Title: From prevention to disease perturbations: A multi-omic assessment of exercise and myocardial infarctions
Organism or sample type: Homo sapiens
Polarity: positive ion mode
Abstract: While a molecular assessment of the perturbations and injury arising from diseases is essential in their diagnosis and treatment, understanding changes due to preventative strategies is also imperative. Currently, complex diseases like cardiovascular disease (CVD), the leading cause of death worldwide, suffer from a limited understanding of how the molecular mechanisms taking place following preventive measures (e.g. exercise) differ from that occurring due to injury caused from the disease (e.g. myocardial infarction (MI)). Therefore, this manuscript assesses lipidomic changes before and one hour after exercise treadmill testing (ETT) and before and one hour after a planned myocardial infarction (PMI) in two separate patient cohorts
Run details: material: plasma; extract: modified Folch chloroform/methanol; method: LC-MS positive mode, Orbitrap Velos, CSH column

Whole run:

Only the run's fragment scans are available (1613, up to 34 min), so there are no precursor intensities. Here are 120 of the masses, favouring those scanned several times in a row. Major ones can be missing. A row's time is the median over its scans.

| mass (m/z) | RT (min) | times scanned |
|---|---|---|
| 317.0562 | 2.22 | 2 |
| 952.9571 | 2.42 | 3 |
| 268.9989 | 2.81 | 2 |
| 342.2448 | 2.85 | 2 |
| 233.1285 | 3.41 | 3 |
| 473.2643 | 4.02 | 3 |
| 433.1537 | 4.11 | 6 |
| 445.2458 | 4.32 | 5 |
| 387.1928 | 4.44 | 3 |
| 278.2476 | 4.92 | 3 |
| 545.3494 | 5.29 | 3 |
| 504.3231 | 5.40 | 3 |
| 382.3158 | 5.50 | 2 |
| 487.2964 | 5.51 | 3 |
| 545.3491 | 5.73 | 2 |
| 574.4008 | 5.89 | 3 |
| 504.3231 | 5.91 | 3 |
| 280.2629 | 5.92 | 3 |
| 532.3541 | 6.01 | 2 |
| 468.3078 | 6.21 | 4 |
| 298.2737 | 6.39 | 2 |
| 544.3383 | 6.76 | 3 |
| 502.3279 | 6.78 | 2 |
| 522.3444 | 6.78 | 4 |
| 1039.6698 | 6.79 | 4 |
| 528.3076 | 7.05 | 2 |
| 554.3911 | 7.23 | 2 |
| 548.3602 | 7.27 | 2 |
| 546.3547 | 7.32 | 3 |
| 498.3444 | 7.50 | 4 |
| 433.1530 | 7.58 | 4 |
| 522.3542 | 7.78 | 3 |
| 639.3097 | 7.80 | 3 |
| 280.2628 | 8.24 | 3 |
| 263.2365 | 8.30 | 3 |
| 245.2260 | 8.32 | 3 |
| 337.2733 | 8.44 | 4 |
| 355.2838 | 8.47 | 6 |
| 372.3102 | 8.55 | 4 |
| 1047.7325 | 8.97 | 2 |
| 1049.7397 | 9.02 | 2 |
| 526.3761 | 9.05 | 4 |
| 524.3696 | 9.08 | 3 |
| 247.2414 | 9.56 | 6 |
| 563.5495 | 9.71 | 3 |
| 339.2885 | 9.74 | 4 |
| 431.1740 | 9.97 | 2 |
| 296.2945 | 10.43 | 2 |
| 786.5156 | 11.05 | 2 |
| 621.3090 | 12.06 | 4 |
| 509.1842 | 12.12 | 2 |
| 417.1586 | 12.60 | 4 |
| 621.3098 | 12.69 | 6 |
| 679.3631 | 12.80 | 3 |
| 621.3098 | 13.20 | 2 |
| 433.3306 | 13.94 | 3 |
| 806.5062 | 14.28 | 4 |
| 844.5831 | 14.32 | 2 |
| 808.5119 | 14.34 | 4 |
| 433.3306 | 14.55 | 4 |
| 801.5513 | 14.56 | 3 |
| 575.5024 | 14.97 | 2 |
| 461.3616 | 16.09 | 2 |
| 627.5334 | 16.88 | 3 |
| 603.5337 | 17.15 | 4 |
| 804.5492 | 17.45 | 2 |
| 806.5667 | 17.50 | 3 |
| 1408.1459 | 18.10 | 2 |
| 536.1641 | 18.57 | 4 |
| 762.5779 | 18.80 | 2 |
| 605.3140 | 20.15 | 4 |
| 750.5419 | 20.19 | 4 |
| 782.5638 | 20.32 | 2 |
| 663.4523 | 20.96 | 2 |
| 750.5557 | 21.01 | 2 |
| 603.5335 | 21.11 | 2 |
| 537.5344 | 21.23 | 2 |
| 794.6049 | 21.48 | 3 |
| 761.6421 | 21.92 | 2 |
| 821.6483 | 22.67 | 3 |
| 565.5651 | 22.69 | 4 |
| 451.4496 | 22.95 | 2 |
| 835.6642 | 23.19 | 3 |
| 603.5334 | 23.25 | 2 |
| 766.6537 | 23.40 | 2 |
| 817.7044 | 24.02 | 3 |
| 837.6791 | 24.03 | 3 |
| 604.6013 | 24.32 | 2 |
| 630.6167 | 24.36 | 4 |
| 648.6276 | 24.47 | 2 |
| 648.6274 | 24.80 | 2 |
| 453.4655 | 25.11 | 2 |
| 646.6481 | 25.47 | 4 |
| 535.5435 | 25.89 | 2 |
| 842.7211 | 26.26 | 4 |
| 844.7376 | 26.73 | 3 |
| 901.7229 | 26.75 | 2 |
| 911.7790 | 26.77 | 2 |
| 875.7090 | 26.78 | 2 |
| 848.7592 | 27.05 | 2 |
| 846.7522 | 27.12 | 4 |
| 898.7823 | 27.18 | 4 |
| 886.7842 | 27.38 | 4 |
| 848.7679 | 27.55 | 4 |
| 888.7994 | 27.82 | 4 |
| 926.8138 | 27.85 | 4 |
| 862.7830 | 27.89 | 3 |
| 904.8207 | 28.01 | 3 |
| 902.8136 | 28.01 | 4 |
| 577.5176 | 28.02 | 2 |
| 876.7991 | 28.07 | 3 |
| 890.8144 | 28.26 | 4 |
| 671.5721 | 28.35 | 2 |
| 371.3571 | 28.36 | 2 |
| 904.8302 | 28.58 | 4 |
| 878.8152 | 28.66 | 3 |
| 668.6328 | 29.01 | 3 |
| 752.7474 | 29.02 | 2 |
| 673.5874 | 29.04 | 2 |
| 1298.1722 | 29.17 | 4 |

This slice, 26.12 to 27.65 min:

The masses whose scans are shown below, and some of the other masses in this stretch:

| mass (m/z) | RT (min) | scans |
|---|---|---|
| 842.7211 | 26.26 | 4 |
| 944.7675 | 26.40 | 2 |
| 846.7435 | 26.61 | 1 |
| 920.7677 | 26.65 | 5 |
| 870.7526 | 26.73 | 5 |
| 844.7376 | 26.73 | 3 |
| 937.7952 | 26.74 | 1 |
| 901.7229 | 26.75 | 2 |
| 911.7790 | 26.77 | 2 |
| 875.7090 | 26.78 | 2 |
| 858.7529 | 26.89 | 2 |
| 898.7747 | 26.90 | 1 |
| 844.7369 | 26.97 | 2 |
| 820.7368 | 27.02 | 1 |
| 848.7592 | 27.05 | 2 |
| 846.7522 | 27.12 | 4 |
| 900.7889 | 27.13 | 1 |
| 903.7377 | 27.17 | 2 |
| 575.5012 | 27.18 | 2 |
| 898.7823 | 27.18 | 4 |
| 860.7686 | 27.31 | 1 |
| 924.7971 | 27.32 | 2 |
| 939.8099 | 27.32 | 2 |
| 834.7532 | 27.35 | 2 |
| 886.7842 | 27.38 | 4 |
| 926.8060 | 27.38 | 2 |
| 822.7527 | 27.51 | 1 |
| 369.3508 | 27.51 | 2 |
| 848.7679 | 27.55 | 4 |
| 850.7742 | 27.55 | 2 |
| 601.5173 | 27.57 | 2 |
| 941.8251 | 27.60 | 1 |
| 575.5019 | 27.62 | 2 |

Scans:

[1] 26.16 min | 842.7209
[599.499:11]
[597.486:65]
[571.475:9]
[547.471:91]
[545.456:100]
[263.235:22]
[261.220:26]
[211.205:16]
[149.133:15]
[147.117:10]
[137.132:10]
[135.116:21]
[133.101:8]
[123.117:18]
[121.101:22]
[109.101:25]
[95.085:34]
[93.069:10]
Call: Level 3: TG 50:5 | C53H92O6 | [M+NH4]+. Sum composition; the individual chains are not resolved.
Assigned peaks:
- 93.069 C7H9+
- 95.085 C7H11+
- 109.101 C8H13+
- 121.101 C9H13+
- 123.117 C9H15+
- 133.101 C10H13+
- 135.116 C10H15+
- 137.132 C10H17+
- 147.117 C11H15+
- 149.133 C11H17+
- 211.205 C14H27O+
- 261.220 C18H29O+
- 545.456 C35H61O4+
- 547.471 C35H63O4+
- 597.486 C39H65O4+

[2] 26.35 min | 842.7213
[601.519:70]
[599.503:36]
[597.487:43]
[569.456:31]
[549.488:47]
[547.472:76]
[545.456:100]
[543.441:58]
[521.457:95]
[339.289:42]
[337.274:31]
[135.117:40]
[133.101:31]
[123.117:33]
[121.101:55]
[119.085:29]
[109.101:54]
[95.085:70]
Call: triacylglycerol; TG 50:5; C53H92O6; [M+NH4]+. Sum composition; the individual chains are not resolved.
Assigned peaks:
- 95.085 C7H11+
- 109.101 C8H13+
- 119.085 C9H11+
- 121.101 C9H13+
- 123.117 C9H15+
- 133.101 C10H13+
- 135.117 C10H15+
- 337.274 C21H37O3+
- 339.289 C21H39O3+
- 521.457 C33H61O4+
- 543.441 C35H59O4+
- 545.456 C35H61O4+
- 547.472 C35H63O4+
- 549.488 C35H65O4+
- 569.456 C37H61O4+
- 597.487 C39H65O4+
- 599.503 C39H67O4+
- 601.519 C39H69O4+

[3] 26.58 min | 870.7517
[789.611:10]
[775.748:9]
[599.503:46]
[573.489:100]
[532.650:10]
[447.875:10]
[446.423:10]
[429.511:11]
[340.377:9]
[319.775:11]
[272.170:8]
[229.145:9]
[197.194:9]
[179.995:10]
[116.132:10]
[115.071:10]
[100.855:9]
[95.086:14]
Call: Level 3: TG 52:5 | C55H96O6 | [M+NH4]+. Only the total of carbons and double bonds is known.
Assigned peaks:
- 95.086 C7H11+
- 573.489 C37H65O4+
- 599.503 C39H67O4+

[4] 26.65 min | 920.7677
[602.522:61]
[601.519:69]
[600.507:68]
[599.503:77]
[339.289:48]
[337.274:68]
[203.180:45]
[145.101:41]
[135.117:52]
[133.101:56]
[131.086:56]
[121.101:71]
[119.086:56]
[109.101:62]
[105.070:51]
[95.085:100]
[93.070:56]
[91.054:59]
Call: Lipid: TG 56:8 (C59H98O6, [M+NH4]+). Sum composition; the individual chains are not resolved.
Assigned peaks:
- 91.054 C7H7+
- 93.070 C7H9+
- 95.085 C7H11+
- 105.070 C8H9+
- 109.101 C8H13+
- 119.086 C9H11+
- 121.101 C9H13+
- 131.086 C10H11+
- 133.101 C10H13+
- 135.117 C10H15+
- 145.101 C11H13+
- 203.180 C15H23+
- 337.274 C21H37O3+
- 339.289 C21H39O3+
- 599.503 C39H67O4+
- 601.519 C39H69O4+

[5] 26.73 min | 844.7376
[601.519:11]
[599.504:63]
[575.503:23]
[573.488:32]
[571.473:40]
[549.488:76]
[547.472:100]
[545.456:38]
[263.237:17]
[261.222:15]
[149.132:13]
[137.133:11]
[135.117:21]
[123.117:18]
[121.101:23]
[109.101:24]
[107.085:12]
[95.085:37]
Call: Level 3: TG 50:4 | C53H94O6 | [M+NH4]+. Only the total of carbons and double bonds is known.
Assigned peaks:
- 95.085 C7H11+
- 107.085 C8H11+
- 109.101 C8H13+
- 121.101 C9H13+
- 123.117 C9H15+
- 135.117 C10H15+
- 137.133 C10H17+
- 149.132 C11H17+
- 261.222 C18H29O+
- 263.237 C18H31O+
- 545.456 C35H61O4+
- 547.472 C35H63O4+
- 549.488 C35H65O4+
- 571.473 C37H63O4+
- 573.488 C37H65O4+
- 575.503 C37H67O4+
- 599.504 C39H67O4+
- 601.519 C39H69O4+

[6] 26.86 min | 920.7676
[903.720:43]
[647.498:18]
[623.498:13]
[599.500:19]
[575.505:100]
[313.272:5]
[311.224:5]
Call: Ion C59H102NO6+, likely [M+NH4]+ of C59H98O6; structure open.
Assigned peaks:
- 313.272 C19H37O3+
- 575.505 C37H67O4+

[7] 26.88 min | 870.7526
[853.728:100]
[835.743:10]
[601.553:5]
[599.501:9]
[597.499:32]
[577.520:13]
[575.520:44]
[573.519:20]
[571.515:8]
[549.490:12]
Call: The ion is C55H100NO6+.
Assigned peaks:
- 549.490 C35H65O4+
- 577.520 C37H69O4+
- 601.553 C40H73O3+
- 853.728 C55H97O6+ loss of NH3

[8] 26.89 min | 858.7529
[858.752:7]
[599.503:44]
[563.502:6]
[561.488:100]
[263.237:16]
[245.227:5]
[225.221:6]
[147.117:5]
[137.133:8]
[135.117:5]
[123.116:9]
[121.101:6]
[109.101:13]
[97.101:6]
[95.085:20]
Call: Level 3: TG 51:4 | C54H96O6 | [M+NH4]+.
Assigned peaks:
- 95.085 C7H11+
- 97.101 C7H13+
- 109.101 C8H13+
- 121.101 C9H13+
- 123.116 C9H15+
- 135.117 C10H15+
- 137.133 C10H17+
- 147.117 C11H15+
- 225.221 C15H29O+
- 245.227 C18H29+
- 263.237 C18H31O+
- 561.488 C36H65O4+
- 563.502 C36H67O4+
- 599.503 C39H67O4+
- 858.752 precursor

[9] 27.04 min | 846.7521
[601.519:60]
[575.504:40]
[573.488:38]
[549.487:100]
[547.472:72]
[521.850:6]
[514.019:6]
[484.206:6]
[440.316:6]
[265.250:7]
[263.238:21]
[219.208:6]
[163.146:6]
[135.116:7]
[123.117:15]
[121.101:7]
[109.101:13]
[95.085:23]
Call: [M+NH4]+ of TG 50:3, C53H96O6 (rule-based lipid annotation).
Assigned peaks:
- 95.085 C7H11+
- 109.101 C8H13+
- 121.101 C9H13+
- 123.117 C9H15+
- 135.116 C10H15+
- 263.238 C18H31O+
- 440.316 C28H42NO3+
- 547.472 C35H63O4+
- 549.487 C35H65O4+
- 573.488 C37H65O4+
- 575.504 C37H67O4+
- 601.519 C39H69O4+

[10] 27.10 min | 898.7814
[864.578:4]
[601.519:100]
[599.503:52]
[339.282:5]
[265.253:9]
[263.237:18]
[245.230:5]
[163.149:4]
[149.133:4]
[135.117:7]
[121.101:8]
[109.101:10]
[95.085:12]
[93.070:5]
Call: triacylglycerol; TG 54:5; C57H100O6; [M+NH4]+.
Assigned peaks:
- 93.070 C7H9+
- 95.085 C7H11+
- 109.101 C8H13+
- 121.101 C9H13+
- 135.117 C10H15+
- 149.133 C11H17+
- 163.149 C12H19+
- 263.237 C18H31O+
- 265.253 C18H33O+
- 599.503 C39H67O4+
- 601.519 C39H69O4+

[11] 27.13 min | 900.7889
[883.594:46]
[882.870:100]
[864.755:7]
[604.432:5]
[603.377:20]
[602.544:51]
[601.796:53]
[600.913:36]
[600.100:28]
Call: Best ion formula, uncertain: C57H104NO6+. What was isolated is the M+2 isotope of that ion.

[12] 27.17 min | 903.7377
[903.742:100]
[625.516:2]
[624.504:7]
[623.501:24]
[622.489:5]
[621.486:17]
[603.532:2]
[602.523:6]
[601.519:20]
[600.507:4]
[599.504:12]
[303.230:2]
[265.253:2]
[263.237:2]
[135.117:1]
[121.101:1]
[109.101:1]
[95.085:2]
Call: Comes out with scan 10, and together they fit one molecule, C57H100O6, as [M+NH4]+ there and [M+Na]+ here. The ion is then C57H100NaO6+.
Assigned peaks:
- 95.085 C7H11+
- 109.101 C8H13+
- 121.101 C9H13+
- 135.117 C10H15+
- 263.237 C18H31O+
- 265.253 C18H33O+
- 303.230 C18H32NaO2+
- 599.504 C39H67O4+
- 601.519 C39H69O4+
- 625.516 C39H70NaO4+
- 903.742 precursor

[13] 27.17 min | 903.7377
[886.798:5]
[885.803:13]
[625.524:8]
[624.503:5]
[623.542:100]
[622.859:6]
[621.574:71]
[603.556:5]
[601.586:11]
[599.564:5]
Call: Comes out with scan 10, and together they fit one molecule, C57H100O6, as [M+NH4]+ there and [M+Na]+ here. That would make the ion C57H100NaO6+.
Assigned peaks:
- 603.556 C36H75O6+
- 623.542 C42H71O3+

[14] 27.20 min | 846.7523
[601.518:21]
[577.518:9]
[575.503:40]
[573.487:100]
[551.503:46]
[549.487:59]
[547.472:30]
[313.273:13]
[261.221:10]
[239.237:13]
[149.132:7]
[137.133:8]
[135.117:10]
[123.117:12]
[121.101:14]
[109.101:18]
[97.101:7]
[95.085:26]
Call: [M+NH4]+ of TG 50:3, C53H96O6 (rule-based lipid annotation).
Assigned peaks:
- 95.085 C7H11+
- 97.101 C7H13+
- 109.101 C8H13+
- 121.101 C9H13+
- 123.117 C9H15+
- 135.117 C10H15+
- 137.133 C10H17+
- 149.132 C11H17+
- 239.237 C16H31O+
- 261.221 C18H29O+
- 313.273 C19H37O3+
- 547.472 C35H63O4+
- 549.487 C35H65O4+
- 551.503 C35H67O4+
- 573.487 C37H65O4+
- 575.503 C37H67O4+
- 577.518 C37H69O4+
- 601.518 C39H69O4+

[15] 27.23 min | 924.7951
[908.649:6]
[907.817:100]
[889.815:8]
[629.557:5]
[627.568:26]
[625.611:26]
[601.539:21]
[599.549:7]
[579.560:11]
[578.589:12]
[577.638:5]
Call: Best ion formula, uncertain: C59H106NO6+. This scan alone may not settle the call. Much of the strong signal is not assigned to this ion.

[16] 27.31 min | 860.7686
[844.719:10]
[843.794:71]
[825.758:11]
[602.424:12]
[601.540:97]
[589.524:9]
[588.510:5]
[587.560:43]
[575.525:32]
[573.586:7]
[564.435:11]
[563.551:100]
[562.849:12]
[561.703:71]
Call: Best ion formula, uncertain: C54H102NO6+.

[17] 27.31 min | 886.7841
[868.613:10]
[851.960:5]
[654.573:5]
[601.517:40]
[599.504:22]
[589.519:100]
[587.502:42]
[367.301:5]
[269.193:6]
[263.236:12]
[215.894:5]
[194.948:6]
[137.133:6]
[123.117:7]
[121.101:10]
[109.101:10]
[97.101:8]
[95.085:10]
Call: Lipid: TG 53:4 (C56H100O6, [M+NH4]+).
Assigned peaks:
- 95.085 C7H11+
- 97.101 C7H13+
- 109.101 C8H13+
- 121.101 C9H13+
- 123.117 C9H15+
- 137.133 C10H17+
- 263.236 C18H31O+
- 367.301 C26H39O+
- 587.502 C38H67O4+
- 589.519 C38H69O4+
- 599.504 C39H67O4+
- 601.517 C39H69O4+

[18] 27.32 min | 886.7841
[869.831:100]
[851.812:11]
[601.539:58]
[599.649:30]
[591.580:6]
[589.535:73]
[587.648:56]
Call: Best ion formula, uncertain: C56H104NO6+.

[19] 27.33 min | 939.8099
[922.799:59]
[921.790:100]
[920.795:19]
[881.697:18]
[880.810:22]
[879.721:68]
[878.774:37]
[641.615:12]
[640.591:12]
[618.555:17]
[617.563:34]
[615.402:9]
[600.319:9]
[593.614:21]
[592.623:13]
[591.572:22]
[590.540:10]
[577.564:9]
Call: The ion is C59H107N2O6+. This ion alone may not settle the call.

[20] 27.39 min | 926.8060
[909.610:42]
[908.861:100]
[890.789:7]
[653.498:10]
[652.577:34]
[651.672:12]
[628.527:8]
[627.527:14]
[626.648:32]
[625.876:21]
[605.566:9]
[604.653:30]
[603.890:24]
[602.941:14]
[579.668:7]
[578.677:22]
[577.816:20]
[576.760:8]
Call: Best ion formula, uncertain: C59H106NO6+. What was isolated is the M+2 isotope of that ion.

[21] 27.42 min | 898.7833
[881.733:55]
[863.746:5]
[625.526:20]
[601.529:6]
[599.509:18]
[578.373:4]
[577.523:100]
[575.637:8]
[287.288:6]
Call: The ion is C57H104NO6+.
Assigned peaks:
- 577.523 C40H67NO+•
- 863.746 C57H99O5+ loss of H2O + NH3

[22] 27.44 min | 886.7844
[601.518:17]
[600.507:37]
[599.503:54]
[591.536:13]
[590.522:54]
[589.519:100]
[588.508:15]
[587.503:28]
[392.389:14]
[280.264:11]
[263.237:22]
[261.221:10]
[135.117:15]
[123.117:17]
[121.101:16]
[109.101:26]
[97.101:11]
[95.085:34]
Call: [M+NH4]+ of TG 53:4, C56H100O6 (rule-based lipid annotation). Only the total of carbons and double bonds is known.
Assigned peaks:
- 95.085 C7H11+
- 97.101 C7H13+
- 109.101 C8H13+
- 121.101 C9H13+
- 123.117 C9H15+
- 135.117 C10H15+
- 261.221 C18H29O+
- 263.237 C18H31O+
- 280.264 C18H34NO+
- 392.389 C26H50NO+
- 587.503 C38H67O4+
- 589.519 C38H69O4+
- 591.536 C38H71O4+
- 599.503 C39H67O4+
- 601.518 C39H69O4+

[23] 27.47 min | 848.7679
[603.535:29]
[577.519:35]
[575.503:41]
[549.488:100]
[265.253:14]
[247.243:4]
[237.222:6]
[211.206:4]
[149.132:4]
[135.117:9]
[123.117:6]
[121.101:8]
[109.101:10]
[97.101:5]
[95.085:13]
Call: [M+NH4]+ of TG 50:2, C53H98O6 (rule-based lipid annotation). Only the total of carbons and double bonds is known.
Assigned peaks:
- 95.085 C7H11+
- 97.101 C7H13+
- 109.101 C8H13+
- 121.101 C9H13+
- 123.117 C9H15+
- 135.117 C10H15+
- 149.132 C11H17+
- 211.206 C14H27O+
- 237.222 C16H29O+
- 247.243 C18H31+
- 265.253 C18H33O+
- 549.488 C35H65O4+
- 575.503 C37H67O4+
- 577.519 C37H69O4+
- 603.535 C39H71O4+

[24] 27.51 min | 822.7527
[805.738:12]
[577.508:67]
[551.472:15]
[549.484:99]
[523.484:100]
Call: The ion is C51H100NO6+.

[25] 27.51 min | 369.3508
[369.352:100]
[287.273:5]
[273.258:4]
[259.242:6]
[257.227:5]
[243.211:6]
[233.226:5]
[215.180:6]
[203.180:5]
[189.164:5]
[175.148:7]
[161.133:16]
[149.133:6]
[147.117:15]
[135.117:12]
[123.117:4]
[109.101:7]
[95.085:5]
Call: The ion is C27H45+.
Assigned peaks:
- 95.085 C7H11+
- 109.101 C8H13+
- 123.117 C9H15+
- 135.117 C10H15+
- 147.117 C11H15+
- 149.133 C11H17+
- 161.133 C12H17+
- 175.148 C13H19+
- 189.164 C14H21+
- 203.180 C15H23+
- 215.180 C16H23+
- 233.226 C17H29+
- 243.211 C18H27+
- 257.227 C19H29+
- 259.242 C19H31+
- 273.258 C20H33+ loss of C7H12
- 287.273 C21H35+ loss of C6H10
- 369.352 precursor

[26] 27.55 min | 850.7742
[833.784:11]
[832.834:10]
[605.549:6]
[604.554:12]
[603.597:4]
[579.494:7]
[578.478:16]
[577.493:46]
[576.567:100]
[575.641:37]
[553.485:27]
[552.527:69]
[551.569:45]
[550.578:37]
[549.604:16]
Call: Best ion formula, uncertain: C53H102NO6+. What was isolated is the M+2 isotope of that ion.

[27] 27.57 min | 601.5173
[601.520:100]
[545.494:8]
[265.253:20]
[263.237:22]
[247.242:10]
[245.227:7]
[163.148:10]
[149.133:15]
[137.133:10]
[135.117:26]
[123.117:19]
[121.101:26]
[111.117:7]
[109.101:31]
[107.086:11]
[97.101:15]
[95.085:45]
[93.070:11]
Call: Best ion formula, uncertain: C39H69O4+.
Assigned peaks:
- 93.070 C7H9+
- 95.085 C7H11+
- 97.101 C7H13+
- 107.086 C8H11+
- 109.101 C8H13+
- 111.117 C8H15+
- 121.101 C9H13+
- 123.117 C9H15+
- 135.117 C10H15+
- 137.133 C10H17+
- 149.133 C11H17+
- 163.148 C12H19+
- 245.227 C18H29+
- 247.242 C18H31+
- 263.237 C18H31O+
- 265.253 C18H33O+
- 545.494 C36H65O3+ loss of C3H4O
- 601.520 precursor

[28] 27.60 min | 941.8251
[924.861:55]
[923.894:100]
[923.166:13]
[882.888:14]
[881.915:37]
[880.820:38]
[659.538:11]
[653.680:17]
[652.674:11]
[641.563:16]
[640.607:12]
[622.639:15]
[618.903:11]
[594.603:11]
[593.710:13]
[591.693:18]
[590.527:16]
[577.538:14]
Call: Best ion formula, uncertain: C59H109N2O6+. This ion alone may not settle the call.

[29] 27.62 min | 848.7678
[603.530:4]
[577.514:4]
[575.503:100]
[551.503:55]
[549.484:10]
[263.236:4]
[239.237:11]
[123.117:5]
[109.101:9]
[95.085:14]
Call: [M+NH4]+ of TG 50:2, C53H98O6 (rule-based lipid annotation).
Assigned peaks:
- 95.085 C7H11+
- 109.101 C8H13+
- 123.117 C9H15+
- 239.237 C16H31O+
- 263.236 C18H31O+
- 551.503 C35H67O4+
- 575.503 C37H67O4+

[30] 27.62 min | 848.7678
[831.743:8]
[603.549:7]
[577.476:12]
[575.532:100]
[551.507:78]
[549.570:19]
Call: The ion is C53H102NO6+. This scan alone may not settle the call.

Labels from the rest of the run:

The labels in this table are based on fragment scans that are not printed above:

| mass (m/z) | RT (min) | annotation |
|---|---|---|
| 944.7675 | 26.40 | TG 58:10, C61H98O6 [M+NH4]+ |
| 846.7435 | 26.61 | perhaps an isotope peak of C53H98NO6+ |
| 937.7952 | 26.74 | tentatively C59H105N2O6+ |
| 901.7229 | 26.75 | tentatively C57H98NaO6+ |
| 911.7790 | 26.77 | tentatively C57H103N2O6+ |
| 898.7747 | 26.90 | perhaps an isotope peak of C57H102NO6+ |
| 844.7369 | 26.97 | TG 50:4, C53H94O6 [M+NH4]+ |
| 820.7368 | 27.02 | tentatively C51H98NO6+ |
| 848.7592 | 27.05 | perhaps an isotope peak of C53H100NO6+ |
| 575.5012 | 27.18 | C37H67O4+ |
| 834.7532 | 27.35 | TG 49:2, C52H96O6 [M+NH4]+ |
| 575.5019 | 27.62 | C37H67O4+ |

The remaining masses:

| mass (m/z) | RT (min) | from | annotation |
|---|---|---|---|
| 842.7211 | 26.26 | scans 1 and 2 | TG 50:5, C53H92O6 [M+NH4]+ |
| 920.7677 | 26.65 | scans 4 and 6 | TG 56:8, C59H98O6 [M+NH4]+ |
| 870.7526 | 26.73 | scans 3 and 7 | TG 52:5, C55H96O6 [M+NH4]+ |
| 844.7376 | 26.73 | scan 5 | TG 50:4, C53H94O6 [M+NH4]+ |
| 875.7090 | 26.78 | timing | probably [M+Na]+ of the molecule that gives 870.7526 (TG 52:5) |
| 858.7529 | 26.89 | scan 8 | TG 51:4, C54H96O6 [M+NH4]+ |
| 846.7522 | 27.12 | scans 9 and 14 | TG 50:3, C53H96O6 [M+NH4]+ |
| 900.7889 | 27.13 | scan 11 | perhaps an isotope peak of C57H104NO6+ |
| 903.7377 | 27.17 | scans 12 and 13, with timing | probably [M+Na]+ of the molecule that gives 898.7823 (TG 54:5) |
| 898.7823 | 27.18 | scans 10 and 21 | TG 54:5, C57H100O6 [M+NH4]+ |
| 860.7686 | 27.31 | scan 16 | tentatively C54H102NO6+ |
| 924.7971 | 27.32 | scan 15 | tentatively C59H106NO6+ (the spectrum may be mixed) |
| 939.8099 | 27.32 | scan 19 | probably C59H107N2O6+ |
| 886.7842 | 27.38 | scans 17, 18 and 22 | TG 53:4, C56H100O6 [M+NH4]+ |
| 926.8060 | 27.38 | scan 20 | perhaps an isotope peak of C59H106NO6+ |
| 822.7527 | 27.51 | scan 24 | probably C51H100NO6+ |
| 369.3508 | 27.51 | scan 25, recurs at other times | C27H45+ (perhaps background, or a peak's tail) |
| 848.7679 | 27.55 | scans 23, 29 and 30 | TG 50:2, C53H98O6 [M+NH4]+ |
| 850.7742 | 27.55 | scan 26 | perhaps an isotope peak of C53H102NO6+ |
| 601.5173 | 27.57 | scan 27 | tentatively C39H69O4+ |
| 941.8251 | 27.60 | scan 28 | tentatively C59H109N2O6+ |

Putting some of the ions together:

- At 26.73 min, 2 masses probably come from one molecule, TG 52:5 (C55H96O6): 870.7526 [M+NH4]+ and 875.7090 [M+Na]+.
- At 27.18 min, 2 masses probably come from one molecule, TG 54:5 (C57H100O6): 898.7823 [M+NH4]+ and 903.7377 [M+Na]+.